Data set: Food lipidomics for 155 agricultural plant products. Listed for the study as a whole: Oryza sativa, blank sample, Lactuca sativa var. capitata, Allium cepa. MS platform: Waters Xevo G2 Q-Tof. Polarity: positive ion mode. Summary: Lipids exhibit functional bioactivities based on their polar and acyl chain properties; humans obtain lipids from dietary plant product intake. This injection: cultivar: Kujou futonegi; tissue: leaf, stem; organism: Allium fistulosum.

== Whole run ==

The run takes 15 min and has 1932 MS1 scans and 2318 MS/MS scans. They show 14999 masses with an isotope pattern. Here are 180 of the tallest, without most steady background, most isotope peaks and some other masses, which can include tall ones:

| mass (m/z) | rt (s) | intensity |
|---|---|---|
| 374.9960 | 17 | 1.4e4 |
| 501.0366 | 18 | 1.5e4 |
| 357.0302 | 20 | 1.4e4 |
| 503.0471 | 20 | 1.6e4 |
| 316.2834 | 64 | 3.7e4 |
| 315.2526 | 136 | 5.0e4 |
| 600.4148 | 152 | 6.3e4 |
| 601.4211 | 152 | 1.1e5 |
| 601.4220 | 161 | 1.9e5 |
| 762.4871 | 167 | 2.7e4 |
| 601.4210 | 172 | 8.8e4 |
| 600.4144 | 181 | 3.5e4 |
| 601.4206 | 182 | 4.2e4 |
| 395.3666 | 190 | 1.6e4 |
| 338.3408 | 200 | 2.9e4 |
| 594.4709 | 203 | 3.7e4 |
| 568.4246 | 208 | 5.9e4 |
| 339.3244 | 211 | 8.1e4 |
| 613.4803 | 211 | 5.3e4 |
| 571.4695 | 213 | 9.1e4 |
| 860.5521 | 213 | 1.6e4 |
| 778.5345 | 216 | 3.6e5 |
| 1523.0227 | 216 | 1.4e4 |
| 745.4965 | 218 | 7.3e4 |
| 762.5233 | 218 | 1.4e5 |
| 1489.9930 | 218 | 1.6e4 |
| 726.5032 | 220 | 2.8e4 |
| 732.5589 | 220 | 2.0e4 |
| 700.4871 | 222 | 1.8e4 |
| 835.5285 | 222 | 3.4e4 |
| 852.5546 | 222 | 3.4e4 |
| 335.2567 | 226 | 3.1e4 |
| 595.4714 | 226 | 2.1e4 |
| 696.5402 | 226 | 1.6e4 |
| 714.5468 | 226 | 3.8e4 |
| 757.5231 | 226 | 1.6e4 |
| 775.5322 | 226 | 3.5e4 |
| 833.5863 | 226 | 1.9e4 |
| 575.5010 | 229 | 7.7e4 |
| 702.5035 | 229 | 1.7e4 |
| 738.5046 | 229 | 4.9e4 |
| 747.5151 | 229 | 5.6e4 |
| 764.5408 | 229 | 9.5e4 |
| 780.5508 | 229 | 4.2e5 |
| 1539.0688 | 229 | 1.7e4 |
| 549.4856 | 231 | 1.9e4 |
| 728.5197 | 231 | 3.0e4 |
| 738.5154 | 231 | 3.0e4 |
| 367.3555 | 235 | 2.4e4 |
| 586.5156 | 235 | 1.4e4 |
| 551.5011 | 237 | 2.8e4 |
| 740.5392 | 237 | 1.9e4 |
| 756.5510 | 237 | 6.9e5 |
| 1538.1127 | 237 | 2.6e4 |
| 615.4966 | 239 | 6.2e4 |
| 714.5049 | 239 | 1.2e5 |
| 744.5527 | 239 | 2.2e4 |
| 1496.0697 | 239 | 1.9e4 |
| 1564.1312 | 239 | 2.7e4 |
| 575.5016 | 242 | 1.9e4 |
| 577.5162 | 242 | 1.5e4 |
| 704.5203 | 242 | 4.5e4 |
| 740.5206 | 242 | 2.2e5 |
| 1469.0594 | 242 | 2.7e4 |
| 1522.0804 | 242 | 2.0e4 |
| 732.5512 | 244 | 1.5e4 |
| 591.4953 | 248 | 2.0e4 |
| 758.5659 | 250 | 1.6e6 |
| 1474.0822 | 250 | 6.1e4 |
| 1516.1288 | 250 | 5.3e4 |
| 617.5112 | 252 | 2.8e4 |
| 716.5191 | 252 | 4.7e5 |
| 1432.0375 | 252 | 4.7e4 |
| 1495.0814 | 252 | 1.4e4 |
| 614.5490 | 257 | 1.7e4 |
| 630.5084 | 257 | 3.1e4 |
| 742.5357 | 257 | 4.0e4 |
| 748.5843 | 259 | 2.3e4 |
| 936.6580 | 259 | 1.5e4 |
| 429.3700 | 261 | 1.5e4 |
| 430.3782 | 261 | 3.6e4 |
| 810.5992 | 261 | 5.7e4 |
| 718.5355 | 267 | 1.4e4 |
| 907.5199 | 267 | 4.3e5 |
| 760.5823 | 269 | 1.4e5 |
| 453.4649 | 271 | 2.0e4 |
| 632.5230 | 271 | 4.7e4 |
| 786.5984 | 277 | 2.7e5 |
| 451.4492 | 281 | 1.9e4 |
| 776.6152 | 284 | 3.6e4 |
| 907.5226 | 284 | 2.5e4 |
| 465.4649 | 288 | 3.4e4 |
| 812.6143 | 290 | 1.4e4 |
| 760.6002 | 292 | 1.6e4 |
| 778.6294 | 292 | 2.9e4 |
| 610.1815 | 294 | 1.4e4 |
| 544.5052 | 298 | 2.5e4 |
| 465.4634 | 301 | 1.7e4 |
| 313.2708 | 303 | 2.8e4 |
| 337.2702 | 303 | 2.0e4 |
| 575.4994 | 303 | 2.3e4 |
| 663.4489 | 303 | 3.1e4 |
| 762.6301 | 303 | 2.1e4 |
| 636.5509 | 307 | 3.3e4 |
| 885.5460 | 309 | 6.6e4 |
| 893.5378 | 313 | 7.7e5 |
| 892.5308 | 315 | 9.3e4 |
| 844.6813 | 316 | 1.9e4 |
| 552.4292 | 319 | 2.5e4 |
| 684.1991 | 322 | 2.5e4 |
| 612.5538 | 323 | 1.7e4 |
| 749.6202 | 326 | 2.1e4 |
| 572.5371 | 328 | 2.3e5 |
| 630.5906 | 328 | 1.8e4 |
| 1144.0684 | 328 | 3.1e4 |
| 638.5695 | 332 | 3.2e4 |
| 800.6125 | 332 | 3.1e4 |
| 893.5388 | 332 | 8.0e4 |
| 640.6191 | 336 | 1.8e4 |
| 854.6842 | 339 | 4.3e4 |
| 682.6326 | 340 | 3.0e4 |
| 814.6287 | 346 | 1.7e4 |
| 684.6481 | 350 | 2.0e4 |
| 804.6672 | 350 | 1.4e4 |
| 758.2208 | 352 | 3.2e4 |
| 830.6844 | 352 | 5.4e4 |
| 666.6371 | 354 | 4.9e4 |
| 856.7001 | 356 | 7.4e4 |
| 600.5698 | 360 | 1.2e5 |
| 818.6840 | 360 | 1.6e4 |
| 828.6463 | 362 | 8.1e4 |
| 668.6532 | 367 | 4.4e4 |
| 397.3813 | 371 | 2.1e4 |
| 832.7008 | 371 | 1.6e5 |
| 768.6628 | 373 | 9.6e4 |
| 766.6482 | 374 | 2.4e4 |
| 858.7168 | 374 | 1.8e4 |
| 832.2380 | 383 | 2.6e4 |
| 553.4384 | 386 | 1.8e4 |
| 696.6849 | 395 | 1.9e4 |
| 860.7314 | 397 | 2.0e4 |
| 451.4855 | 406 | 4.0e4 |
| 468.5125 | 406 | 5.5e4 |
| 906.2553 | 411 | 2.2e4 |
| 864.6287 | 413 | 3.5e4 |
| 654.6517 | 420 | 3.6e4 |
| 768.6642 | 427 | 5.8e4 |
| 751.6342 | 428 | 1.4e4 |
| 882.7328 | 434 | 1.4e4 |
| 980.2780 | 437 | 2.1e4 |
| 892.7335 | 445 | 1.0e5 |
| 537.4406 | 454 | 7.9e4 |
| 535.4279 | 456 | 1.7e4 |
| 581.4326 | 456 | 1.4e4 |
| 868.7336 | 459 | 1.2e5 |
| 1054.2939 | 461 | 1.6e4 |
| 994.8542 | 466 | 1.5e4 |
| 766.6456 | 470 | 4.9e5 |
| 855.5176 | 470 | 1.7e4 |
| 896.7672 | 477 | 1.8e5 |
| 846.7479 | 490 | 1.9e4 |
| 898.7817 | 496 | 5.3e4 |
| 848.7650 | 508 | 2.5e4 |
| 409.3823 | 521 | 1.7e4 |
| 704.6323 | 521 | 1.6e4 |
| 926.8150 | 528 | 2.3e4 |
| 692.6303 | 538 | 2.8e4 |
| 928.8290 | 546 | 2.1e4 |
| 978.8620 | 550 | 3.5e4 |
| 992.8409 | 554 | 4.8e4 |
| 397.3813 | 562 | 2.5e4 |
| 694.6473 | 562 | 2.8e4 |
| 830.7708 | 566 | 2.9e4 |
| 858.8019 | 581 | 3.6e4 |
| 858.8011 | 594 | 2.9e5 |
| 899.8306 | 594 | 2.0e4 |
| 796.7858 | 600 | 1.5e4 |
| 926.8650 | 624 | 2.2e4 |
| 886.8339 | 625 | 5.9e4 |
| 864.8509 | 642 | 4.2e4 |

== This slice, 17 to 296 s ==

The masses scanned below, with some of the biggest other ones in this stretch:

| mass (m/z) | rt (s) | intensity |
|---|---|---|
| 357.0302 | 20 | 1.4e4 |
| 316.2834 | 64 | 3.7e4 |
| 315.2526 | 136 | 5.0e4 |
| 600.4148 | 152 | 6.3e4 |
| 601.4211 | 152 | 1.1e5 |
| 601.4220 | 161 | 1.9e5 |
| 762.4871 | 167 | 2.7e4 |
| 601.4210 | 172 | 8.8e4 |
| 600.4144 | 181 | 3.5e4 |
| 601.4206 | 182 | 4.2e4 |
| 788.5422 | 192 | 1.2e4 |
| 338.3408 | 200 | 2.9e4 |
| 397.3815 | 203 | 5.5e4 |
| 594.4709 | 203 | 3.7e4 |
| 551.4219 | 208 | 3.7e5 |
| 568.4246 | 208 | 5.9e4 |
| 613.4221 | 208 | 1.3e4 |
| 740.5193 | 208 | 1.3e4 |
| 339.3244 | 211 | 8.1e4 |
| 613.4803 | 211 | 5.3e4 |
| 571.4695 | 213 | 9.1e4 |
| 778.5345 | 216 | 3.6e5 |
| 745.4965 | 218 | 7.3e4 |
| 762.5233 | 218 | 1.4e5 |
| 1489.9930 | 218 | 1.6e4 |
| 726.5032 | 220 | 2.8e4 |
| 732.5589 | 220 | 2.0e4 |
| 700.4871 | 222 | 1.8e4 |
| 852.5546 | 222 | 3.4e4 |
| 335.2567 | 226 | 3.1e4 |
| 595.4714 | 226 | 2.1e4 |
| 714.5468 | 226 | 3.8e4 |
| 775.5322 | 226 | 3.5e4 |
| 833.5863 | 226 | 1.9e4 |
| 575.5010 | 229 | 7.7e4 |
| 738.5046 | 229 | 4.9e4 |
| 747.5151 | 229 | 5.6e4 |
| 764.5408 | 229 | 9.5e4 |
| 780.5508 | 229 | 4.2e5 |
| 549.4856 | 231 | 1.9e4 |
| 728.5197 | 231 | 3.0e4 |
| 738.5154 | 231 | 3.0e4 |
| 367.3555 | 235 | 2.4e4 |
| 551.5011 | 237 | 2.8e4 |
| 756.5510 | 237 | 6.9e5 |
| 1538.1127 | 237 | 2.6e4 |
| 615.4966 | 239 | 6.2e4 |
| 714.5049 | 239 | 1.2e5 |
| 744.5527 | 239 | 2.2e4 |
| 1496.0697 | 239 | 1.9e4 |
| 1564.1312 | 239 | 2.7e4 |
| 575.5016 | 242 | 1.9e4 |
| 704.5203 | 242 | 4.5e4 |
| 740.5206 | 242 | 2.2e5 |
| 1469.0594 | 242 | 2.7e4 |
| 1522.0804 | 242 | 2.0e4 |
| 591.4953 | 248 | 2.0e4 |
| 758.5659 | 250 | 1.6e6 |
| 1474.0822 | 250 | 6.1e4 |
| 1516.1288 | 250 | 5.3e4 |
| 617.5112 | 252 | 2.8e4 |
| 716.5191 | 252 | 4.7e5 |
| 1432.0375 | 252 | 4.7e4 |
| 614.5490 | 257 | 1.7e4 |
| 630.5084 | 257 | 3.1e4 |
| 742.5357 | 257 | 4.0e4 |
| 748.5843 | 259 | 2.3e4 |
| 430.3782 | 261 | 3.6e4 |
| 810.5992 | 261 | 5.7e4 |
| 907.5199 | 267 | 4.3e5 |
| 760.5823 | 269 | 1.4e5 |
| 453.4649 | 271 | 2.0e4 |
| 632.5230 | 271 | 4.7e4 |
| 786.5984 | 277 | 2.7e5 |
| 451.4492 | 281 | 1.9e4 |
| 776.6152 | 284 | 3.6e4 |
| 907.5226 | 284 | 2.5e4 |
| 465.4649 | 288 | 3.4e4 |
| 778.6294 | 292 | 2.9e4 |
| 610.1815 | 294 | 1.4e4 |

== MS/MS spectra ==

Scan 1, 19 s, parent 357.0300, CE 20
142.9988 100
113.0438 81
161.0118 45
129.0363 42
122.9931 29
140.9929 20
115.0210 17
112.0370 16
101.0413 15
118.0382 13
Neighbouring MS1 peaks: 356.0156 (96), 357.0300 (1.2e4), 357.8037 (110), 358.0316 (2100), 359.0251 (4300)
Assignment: No confident formula. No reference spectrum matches.

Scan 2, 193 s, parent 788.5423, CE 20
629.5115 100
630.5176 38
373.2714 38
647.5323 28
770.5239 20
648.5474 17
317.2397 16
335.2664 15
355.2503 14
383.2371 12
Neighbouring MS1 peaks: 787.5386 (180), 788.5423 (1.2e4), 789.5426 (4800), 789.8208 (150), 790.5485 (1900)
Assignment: Likely the lipid PS 36:2 (C42H78NO10P, [M+H]+). This scan alone may not settle the call.
Annotated peaks: 648.5474 C40H75NO3P+ (loss of C2H4O7); 629.5115 C40H69O5+; 373.2714 C24H37O3+

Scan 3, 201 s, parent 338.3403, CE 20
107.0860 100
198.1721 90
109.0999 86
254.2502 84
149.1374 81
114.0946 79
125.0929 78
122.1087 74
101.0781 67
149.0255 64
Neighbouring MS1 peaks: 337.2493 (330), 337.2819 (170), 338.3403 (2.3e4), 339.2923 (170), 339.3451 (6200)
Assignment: Ion formula probably C22H44NO+. Some main peaks are unassigned, so the spectrum may be mixed.

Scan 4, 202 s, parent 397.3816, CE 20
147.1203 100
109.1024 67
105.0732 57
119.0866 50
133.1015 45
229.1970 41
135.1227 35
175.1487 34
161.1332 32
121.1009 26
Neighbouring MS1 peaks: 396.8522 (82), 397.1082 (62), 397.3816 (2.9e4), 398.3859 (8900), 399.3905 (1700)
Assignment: Ion formula C29H49+; adduct and structure open. May be an in-source fragment. Some main peaks are unassigned, so the spectrum may be mixed.

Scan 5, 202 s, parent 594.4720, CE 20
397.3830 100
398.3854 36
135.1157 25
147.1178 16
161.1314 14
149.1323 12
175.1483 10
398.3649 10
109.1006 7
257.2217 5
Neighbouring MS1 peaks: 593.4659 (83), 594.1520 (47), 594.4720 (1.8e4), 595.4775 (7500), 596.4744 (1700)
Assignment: [M+NH4]+ of C35H60O6; a weak lead is Daucosterol, CCC(CCC(C)C1CCC2C3CC=C4CC(OC5OC(CO)C(O)C(O)C5O)CCC4(C)C3CCC12C)C(C)C or something close to it. Class: Steroids and steroid derivatives.
Annotated peaks: 398.3649 C24H48NO3+ (loss of C11H16O3); 397.3830 C29H49+ (loss of C6H15NO6); 175.1483 C13H19+; 161.1314 C12H17+; 149.1323 C11H17+; 147.1178 C11H15+; 109.1006 C8H13+

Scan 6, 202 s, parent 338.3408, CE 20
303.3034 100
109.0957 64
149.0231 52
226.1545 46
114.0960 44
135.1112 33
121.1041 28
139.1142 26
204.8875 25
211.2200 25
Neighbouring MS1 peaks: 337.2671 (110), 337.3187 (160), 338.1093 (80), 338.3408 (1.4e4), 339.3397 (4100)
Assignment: Ion formula probably C22H44NO+. Some main peaks are unassigned, so the spectrum may be mixed.

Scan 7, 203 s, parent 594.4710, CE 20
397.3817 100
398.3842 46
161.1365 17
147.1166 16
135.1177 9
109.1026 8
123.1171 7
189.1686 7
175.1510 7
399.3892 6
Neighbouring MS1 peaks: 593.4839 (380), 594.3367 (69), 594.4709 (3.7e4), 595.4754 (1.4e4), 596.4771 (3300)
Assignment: C35H64NO6+; most likely C35H60O6 as [M+NH4]+. No structure assigned. Class: Steroids and steroid derivatives. This scan alone may not settle the call.
Possible structures for C35H60O6 [M+NH4]+ (probability): Daucosterol, CCC(CCC(C)C1CCC2C3CC=C4CC(OC5OC(CO)C(O)C(O)C5O)CCC4(C)C3CCC12C)C(C)C: 0.32; CCC(CCC(C)C1CCC2C3CC=C4CC(OC5OC(O)C(O)C(O)C5CO)CCC4(C)C3CCC12C)C(C)C: 0.05; CCC(CCC(C)C1CCC2C3CC=C4CC(OC5C(O)C(O)OC(CO)C5O)CCC4(C)C3CCC12C)C(C)C: 0.03; other: 0.60
Annotated peaks: 397.3817 C29H49+ (loss of C6H15NO6); 147.1166 C11H15+; 123.1171 C9H15+

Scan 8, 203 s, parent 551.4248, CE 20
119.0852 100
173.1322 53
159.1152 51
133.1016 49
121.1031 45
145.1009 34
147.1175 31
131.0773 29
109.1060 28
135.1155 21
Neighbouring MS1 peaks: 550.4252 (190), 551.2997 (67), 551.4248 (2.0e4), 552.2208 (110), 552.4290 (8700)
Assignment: Ion formula probably C40H55O+. Some main peaks are unassigned, so the spectrum may be mixed.

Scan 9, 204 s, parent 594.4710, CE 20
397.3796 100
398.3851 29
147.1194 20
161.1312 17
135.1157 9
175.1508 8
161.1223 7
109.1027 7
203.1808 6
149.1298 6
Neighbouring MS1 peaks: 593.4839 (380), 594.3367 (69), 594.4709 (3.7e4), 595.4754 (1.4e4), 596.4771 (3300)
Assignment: Ion formula C35H64NO6+; adduct and structure open. This scan alone may not settle the call.

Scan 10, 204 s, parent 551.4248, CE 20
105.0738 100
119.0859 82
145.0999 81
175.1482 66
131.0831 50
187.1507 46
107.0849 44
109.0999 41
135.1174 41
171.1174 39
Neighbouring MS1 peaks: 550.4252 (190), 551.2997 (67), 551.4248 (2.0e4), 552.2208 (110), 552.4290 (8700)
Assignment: Ion formula C40H55O+; adduct and structure open. This scan alone may not settle the call. Some main peaks are unassigned, so the spectrum may be mixed.

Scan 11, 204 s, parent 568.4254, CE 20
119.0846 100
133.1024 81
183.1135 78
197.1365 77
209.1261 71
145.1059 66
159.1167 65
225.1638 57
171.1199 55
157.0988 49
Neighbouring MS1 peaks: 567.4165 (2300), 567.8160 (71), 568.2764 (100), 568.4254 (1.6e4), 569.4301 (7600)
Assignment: Low-mass fragments fit 159.1167 C12H15+. No confident formula. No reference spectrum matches.

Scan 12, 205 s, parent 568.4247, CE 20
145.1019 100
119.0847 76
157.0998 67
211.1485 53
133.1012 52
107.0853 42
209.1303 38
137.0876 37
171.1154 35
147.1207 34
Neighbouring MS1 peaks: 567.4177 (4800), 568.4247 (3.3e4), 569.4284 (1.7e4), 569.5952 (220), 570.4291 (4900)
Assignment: Ion formula probably C40H55O2+. The selected precursor is its M+1 isotope peak.

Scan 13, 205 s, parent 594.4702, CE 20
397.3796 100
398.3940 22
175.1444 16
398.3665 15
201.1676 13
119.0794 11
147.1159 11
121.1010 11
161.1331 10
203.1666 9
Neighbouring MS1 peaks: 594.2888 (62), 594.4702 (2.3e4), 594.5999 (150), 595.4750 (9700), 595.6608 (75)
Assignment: Ion formula C35H64NO6+; adduct and structure open. This scan alone may not settle the call.

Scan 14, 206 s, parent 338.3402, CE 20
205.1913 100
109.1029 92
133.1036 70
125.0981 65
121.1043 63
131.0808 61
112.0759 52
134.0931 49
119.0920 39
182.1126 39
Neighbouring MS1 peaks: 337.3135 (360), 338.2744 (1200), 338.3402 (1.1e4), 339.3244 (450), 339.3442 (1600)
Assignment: Ion formula probably C22H44NO+. Some main peaks are unassigned, so the spectrum may be mixed.

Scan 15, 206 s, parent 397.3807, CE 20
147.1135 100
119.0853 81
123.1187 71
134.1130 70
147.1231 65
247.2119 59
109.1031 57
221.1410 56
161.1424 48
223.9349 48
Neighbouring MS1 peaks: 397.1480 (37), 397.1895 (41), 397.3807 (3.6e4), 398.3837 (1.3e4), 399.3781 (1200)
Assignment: Elutes with scan 5, whose fragments include this mass, so it may be a piece formed before the scan. From this scan alone: Ion formula probably C29H49+. May be an in-source fragment. Some main peaks are unassigned, so the spectrum may be mixed.

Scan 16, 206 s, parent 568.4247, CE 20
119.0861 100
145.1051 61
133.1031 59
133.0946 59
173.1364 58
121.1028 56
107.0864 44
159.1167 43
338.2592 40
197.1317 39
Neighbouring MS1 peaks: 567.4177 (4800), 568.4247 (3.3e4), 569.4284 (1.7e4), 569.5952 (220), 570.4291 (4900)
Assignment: Ion formula probably C40H55O2+. The selected precursor is its M+1 isotope peak.

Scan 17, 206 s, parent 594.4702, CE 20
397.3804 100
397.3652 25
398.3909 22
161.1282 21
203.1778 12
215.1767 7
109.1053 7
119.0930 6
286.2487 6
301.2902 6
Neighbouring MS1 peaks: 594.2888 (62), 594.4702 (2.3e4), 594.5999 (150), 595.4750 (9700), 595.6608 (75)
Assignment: [M+NH4]+ of C35H60O6; probably Daucosterol, CCC(CCC(C)C1CCC2C3CC=C4CC(OC5OC(CO)C(O)C(O)C5O)CCC4(C)C3CCC12C)C(C)C or a near isomer. Class: Steroids and steroid derivatives.
Possible structures for C35H60O6 [M+NH4]+ (probability): Daucosterol, CCC(CCC(C)C1CCC2C3CC=C4CC(OC5OC(CO)C(O)C(O)C5O)CCC4(C)C3CCC12C)C(C)C: 0.26; CCC(CCC(C)C1CCC2C3CC=C4C(OC5OC(CO)C(O)C(O)C5O)CCCC4(C)C3CCC12C)C(C)C: 0.08; CCC(CCC(C)C1CCC2C3CC=C4CC(OC5OC(O)C(O)C(O)C5CO)CCC4(C)C3CCC12C)C(C)C: 0.03; other: 0.63
Annotated peaks: 398.3909 C29H50+•; 397.3804 C29H49+ (loss of C6H15NO6); 397.3652 C25H49O3+ (loss of C10H15NO3); 301.2902 C22H37+

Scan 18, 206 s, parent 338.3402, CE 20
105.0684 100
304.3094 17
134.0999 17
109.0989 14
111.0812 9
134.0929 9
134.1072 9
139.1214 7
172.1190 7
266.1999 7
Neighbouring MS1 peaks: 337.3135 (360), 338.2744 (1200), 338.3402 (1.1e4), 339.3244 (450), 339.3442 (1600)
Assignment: Ion formula probably C22H44NO+.

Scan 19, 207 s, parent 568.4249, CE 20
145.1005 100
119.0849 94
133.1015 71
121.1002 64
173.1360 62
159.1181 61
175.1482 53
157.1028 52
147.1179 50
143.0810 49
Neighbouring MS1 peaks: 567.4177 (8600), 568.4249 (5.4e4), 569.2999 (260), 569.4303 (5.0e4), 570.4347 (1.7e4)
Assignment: Ion formula probably C40H55O2+. The selected precursor is its M+1 isotope peak.

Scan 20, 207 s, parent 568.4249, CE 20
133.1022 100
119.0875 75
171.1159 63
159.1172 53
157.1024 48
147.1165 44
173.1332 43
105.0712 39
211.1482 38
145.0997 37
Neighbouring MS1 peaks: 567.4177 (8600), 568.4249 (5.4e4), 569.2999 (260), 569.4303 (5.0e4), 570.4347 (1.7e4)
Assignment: Ion formula probably C40H55O2+. The selected precursor is its M+1 isotope peak.

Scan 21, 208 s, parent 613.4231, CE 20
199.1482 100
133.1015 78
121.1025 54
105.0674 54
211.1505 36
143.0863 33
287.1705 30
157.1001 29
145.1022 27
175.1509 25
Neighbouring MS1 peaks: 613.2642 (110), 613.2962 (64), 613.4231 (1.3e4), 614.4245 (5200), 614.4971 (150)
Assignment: Ion formula probably C41H57O4+. Some main peaks are unassigned, so the spectrum may be mixed.

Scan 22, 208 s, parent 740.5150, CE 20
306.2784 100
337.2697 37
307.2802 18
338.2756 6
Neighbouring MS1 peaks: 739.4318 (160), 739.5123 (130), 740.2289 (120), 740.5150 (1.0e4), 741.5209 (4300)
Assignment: [M+H]+ of C41H74NO8P; probably LNAPE 18:2/N-18:2, CCCCCC=CCC=CCCCCCCCC(=O)NCCOP(=O)(O)OCC(O)COC(=O)CCCCCCCC=CCC=CCCCCC or a near isomer. Class: Glycerophospholipids.
Annotated peaks: 306.2784 C20H36NO+

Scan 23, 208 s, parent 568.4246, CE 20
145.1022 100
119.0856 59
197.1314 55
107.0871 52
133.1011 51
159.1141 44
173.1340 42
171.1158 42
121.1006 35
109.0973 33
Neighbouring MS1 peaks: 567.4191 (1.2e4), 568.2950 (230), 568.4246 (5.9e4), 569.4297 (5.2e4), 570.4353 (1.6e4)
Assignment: Ion formula probably C40H55O2+. The selected precursor is its M+1 isotope peak.

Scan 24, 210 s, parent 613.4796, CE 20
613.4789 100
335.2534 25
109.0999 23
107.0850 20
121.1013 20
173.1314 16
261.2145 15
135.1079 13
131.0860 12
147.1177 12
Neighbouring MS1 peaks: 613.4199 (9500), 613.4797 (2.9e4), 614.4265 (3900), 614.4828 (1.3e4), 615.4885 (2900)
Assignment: Ion formula probably C39H65O5+.

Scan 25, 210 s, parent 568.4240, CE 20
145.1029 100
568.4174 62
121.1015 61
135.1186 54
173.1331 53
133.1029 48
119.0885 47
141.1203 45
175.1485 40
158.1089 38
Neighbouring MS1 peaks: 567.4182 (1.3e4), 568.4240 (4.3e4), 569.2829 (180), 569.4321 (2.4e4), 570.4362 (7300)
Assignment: Low-mass fragments fit 173.1331 C13H17+. No confident formula. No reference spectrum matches.

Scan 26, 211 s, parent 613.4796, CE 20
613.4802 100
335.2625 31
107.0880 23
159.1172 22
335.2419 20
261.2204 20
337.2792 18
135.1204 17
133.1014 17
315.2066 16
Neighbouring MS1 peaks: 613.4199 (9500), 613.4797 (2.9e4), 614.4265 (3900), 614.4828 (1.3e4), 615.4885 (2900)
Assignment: Ion formula probably C39H65O5+.

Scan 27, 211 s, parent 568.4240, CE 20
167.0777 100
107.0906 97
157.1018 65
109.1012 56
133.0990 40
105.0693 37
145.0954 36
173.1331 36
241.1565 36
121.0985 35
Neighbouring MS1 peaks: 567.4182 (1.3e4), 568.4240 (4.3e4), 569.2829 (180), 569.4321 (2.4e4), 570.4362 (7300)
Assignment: Low-mass fragments fit 173.1331 C13H17+, 157.1018 C12H13+, 109.1012 C8H13+, 105.0693 C8H9+. No confident formula. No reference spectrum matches.

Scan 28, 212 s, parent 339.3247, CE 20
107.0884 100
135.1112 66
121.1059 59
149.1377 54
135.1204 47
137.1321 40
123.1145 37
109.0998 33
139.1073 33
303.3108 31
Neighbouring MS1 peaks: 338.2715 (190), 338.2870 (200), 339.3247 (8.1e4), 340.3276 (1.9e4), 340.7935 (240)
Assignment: Ion formula C22H43O2+; adduct and structure open. Some main peaks are unassigned, so the spectrum may be mixed.

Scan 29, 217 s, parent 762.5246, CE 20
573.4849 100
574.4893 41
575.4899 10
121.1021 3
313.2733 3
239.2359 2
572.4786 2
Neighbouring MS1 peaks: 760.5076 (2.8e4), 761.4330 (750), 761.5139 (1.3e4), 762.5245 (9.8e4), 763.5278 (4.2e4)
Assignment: Level 3: PG 34:3 | C40H73O10P | [M+NH4]+. Only the total of carbons and double bonds is known.
Annotated peaks: 573.4849 C37H65O4+

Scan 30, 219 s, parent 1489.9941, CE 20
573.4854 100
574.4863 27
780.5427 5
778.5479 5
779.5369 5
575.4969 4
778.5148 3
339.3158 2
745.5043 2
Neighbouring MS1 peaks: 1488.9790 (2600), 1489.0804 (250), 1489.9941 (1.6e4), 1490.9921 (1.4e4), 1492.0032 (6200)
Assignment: Appears at about the same time as scan 29, and the two masses fit one molecule, C40H73O10P, as [M+NH4]+ there and [2M+H]+ here. That would make the ion C80H147O20P2+.

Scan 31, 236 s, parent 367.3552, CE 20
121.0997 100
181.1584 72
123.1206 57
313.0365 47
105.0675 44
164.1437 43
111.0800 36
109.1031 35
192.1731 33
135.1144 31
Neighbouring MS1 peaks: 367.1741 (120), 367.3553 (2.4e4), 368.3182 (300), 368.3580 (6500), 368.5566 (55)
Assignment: Ion formula C24H47O2+; adduct and structure open. Some main peaks are unassigned, so the spectrum may be mixed.

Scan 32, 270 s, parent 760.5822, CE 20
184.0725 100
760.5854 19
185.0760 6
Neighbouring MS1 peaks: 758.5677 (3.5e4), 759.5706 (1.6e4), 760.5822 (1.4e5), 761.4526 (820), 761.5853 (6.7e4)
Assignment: C42H83NO8P+; most likely C42H82NO8P as [M+H]+. No structure assigned. Class: Glycerophospholipids.
Annotated peaks: 760.5854 precursor; 184.0725 C5H15NO4P+

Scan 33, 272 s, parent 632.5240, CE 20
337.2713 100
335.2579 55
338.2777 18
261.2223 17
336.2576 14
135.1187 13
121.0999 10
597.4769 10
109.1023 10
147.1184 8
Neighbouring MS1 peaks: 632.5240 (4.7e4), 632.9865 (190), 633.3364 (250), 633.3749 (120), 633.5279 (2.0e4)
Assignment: C39H70NO5+; most likely C39H66O5 as [M+NH4]+. No structure assigned. Class: Glycerolipids.
Annotated peaks: 337.2713 C21H37O3+; 335.2579 C21H35O3+; 261.2223 C18H29O+; 109.1023 C8H13+

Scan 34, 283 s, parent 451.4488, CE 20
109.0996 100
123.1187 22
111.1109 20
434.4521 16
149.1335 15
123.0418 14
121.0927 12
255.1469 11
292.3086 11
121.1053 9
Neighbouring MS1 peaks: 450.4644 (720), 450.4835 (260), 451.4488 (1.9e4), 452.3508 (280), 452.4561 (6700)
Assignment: Ion formula probably C30H59O2+.

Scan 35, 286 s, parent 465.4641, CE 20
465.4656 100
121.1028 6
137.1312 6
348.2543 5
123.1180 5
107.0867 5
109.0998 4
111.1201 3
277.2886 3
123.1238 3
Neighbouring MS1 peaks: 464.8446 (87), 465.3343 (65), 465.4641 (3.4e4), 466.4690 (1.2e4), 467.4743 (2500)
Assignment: Ion formula probably C31H61O2+.

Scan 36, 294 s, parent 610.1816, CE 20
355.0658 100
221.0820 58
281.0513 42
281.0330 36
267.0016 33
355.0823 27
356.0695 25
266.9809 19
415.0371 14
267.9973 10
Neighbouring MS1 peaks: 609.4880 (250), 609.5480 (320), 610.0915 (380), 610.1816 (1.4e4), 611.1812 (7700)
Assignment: Reads as siloxane background ion. This scan alone may not settle the call.

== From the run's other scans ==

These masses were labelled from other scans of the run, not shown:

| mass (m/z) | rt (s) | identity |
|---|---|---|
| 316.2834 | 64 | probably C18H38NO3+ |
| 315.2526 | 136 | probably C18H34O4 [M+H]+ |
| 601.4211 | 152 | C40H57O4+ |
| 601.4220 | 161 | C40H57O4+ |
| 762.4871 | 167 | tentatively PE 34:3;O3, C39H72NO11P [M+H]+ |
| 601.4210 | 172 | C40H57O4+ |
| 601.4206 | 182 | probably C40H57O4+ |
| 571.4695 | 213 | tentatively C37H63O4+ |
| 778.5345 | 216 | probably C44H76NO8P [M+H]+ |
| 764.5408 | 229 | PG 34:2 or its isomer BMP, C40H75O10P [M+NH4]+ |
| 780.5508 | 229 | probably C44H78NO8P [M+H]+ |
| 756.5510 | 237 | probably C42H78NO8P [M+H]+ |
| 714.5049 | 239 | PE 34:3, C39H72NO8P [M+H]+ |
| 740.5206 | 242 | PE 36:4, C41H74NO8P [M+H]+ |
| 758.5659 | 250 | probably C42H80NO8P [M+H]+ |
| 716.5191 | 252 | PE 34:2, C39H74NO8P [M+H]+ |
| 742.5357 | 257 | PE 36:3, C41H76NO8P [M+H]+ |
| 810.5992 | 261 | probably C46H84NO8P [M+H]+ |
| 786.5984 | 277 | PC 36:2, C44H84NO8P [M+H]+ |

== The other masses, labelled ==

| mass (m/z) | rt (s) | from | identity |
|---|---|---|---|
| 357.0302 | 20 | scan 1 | not assigned |
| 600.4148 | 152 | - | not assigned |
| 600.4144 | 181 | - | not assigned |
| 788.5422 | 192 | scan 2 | likely PS 36:2, C42H78NO10P [M+H]+ |
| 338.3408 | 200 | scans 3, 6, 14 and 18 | tentatively C22H44NO+ (the spectrum may be mixed) |
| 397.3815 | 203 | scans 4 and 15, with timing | C29H49+, probably an in-source fragment of the molecule that gives 594.4709 (likely Daucosterol or an isomer) |
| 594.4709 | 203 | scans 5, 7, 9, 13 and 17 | likely Daucosterol or an isomer, C35H60O6 [M+NH4]+ |
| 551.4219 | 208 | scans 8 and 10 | tentatively C40H55O+ (the spectrum may be mixed) |
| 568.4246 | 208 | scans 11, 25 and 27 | not assigned |
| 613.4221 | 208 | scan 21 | tentatively C41H57O4+ (the spectrum may be mixed) |
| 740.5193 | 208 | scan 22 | likely LNAPE 18:2/N-18:2 or an isomer, C41H74NO8P [M+H]+ |
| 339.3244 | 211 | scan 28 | probably C22H43O2+ (the spectrum may be mixed) |
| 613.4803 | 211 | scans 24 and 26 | tentatively C39H65O5+ |
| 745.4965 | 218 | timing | probably [M+H]+ of the molecule that gives 762.5233 (PG 34:3 or its isomer BMP) |
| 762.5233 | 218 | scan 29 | PG 34:3 or its isomer BMP, C40H73O10P [M+NH4]+ |
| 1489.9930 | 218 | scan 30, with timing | probably [2M+H]+ of the molecule that gives 762.5233 (PG 34:3 or its isomer BMP) |
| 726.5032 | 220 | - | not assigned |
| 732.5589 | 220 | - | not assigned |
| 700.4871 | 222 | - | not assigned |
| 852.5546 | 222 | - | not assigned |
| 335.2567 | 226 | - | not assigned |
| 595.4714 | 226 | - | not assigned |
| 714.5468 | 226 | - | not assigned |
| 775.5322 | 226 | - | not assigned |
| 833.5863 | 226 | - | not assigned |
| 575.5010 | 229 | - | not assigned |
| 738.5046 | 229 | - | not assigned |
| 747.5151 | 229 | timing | probably [M+H]+ of the molecule that gives 764.5408 (PG 34:2 or its isomer BMP) |
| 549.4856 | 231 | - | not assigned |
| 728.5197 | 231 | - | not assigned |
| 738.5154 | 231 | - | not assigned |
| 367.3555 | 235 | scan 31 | probably C24H47O2+ (the spectrum may be mixed) |
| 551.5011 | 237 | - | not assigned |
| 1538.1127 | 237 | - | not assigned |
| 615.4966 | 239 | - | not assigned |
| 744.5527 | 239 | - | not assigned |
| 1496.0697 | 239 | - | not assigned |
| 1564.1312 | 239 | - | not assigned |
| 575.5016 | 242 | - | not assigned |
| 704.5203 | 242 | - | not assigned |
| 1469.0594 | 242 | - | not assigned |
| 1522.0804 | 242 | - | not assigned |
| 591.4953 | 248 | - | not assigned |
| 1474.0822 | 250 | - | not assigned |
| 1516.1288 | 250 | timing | probably [2M+H]+ of the molecule that gives 758.5659 (C42H80NO8P) |
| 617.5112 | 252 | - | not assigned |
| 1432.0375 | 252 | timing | probably [2M+H]+ of the molecule that gives 716.5191 (PE 34:2) |
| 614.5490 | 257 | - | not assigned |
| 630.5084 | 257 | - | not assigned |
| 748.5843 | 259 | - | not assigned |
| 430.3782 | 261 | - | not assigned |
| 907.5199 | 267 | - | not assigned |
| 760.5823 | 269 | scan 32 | probably C42H82NO8P [M+H]+ |
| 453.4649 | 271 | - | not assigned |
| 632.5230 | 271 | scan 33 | probably C39H66O5 [M+NH4]+ |
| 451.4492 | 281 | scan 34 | tentatively C30H59O2+ |
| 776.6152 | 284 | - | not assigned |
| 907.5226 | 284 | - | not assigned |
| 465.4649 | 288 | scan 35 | tentatively C31H61O2+ |
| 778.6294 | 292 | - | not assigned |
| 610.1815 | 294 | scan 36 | probably a siloxane background ion |

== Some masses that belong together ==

- At 203 s, 2 masses probably come from one molecule, likely Daucosterol or an isomer (C35H60O6): 594.4709 [M+NH4]+ and 397.3815 fragment.
- At 218 s, 3 masses probably come from one molecule, PG 34:3 or its isomer BMP (C40H73O10P): 762.5233 [M+NH4]+, 745.4965 [M+H]+ and 1489.9930 [2M+H]+.
- At 229 s, 2 masses probably come from one molecule, PG 34:2 or its isomer BMP (C40H75O10P): 764.5408 [M+NH4]+ and 747.5151 [M+H]+.
- At 250 s, 2 masses probably come from one molecule, C42H80NO8P: 758.5659 [M+H]+ and 1516.1288 [2M+H]+.
- At 252 s, 2 masses probably come from one molecule, PE 34:2 (C39H74NO8P): 716.5191 [M+H]+ and 1432.0375 [2M+H]+.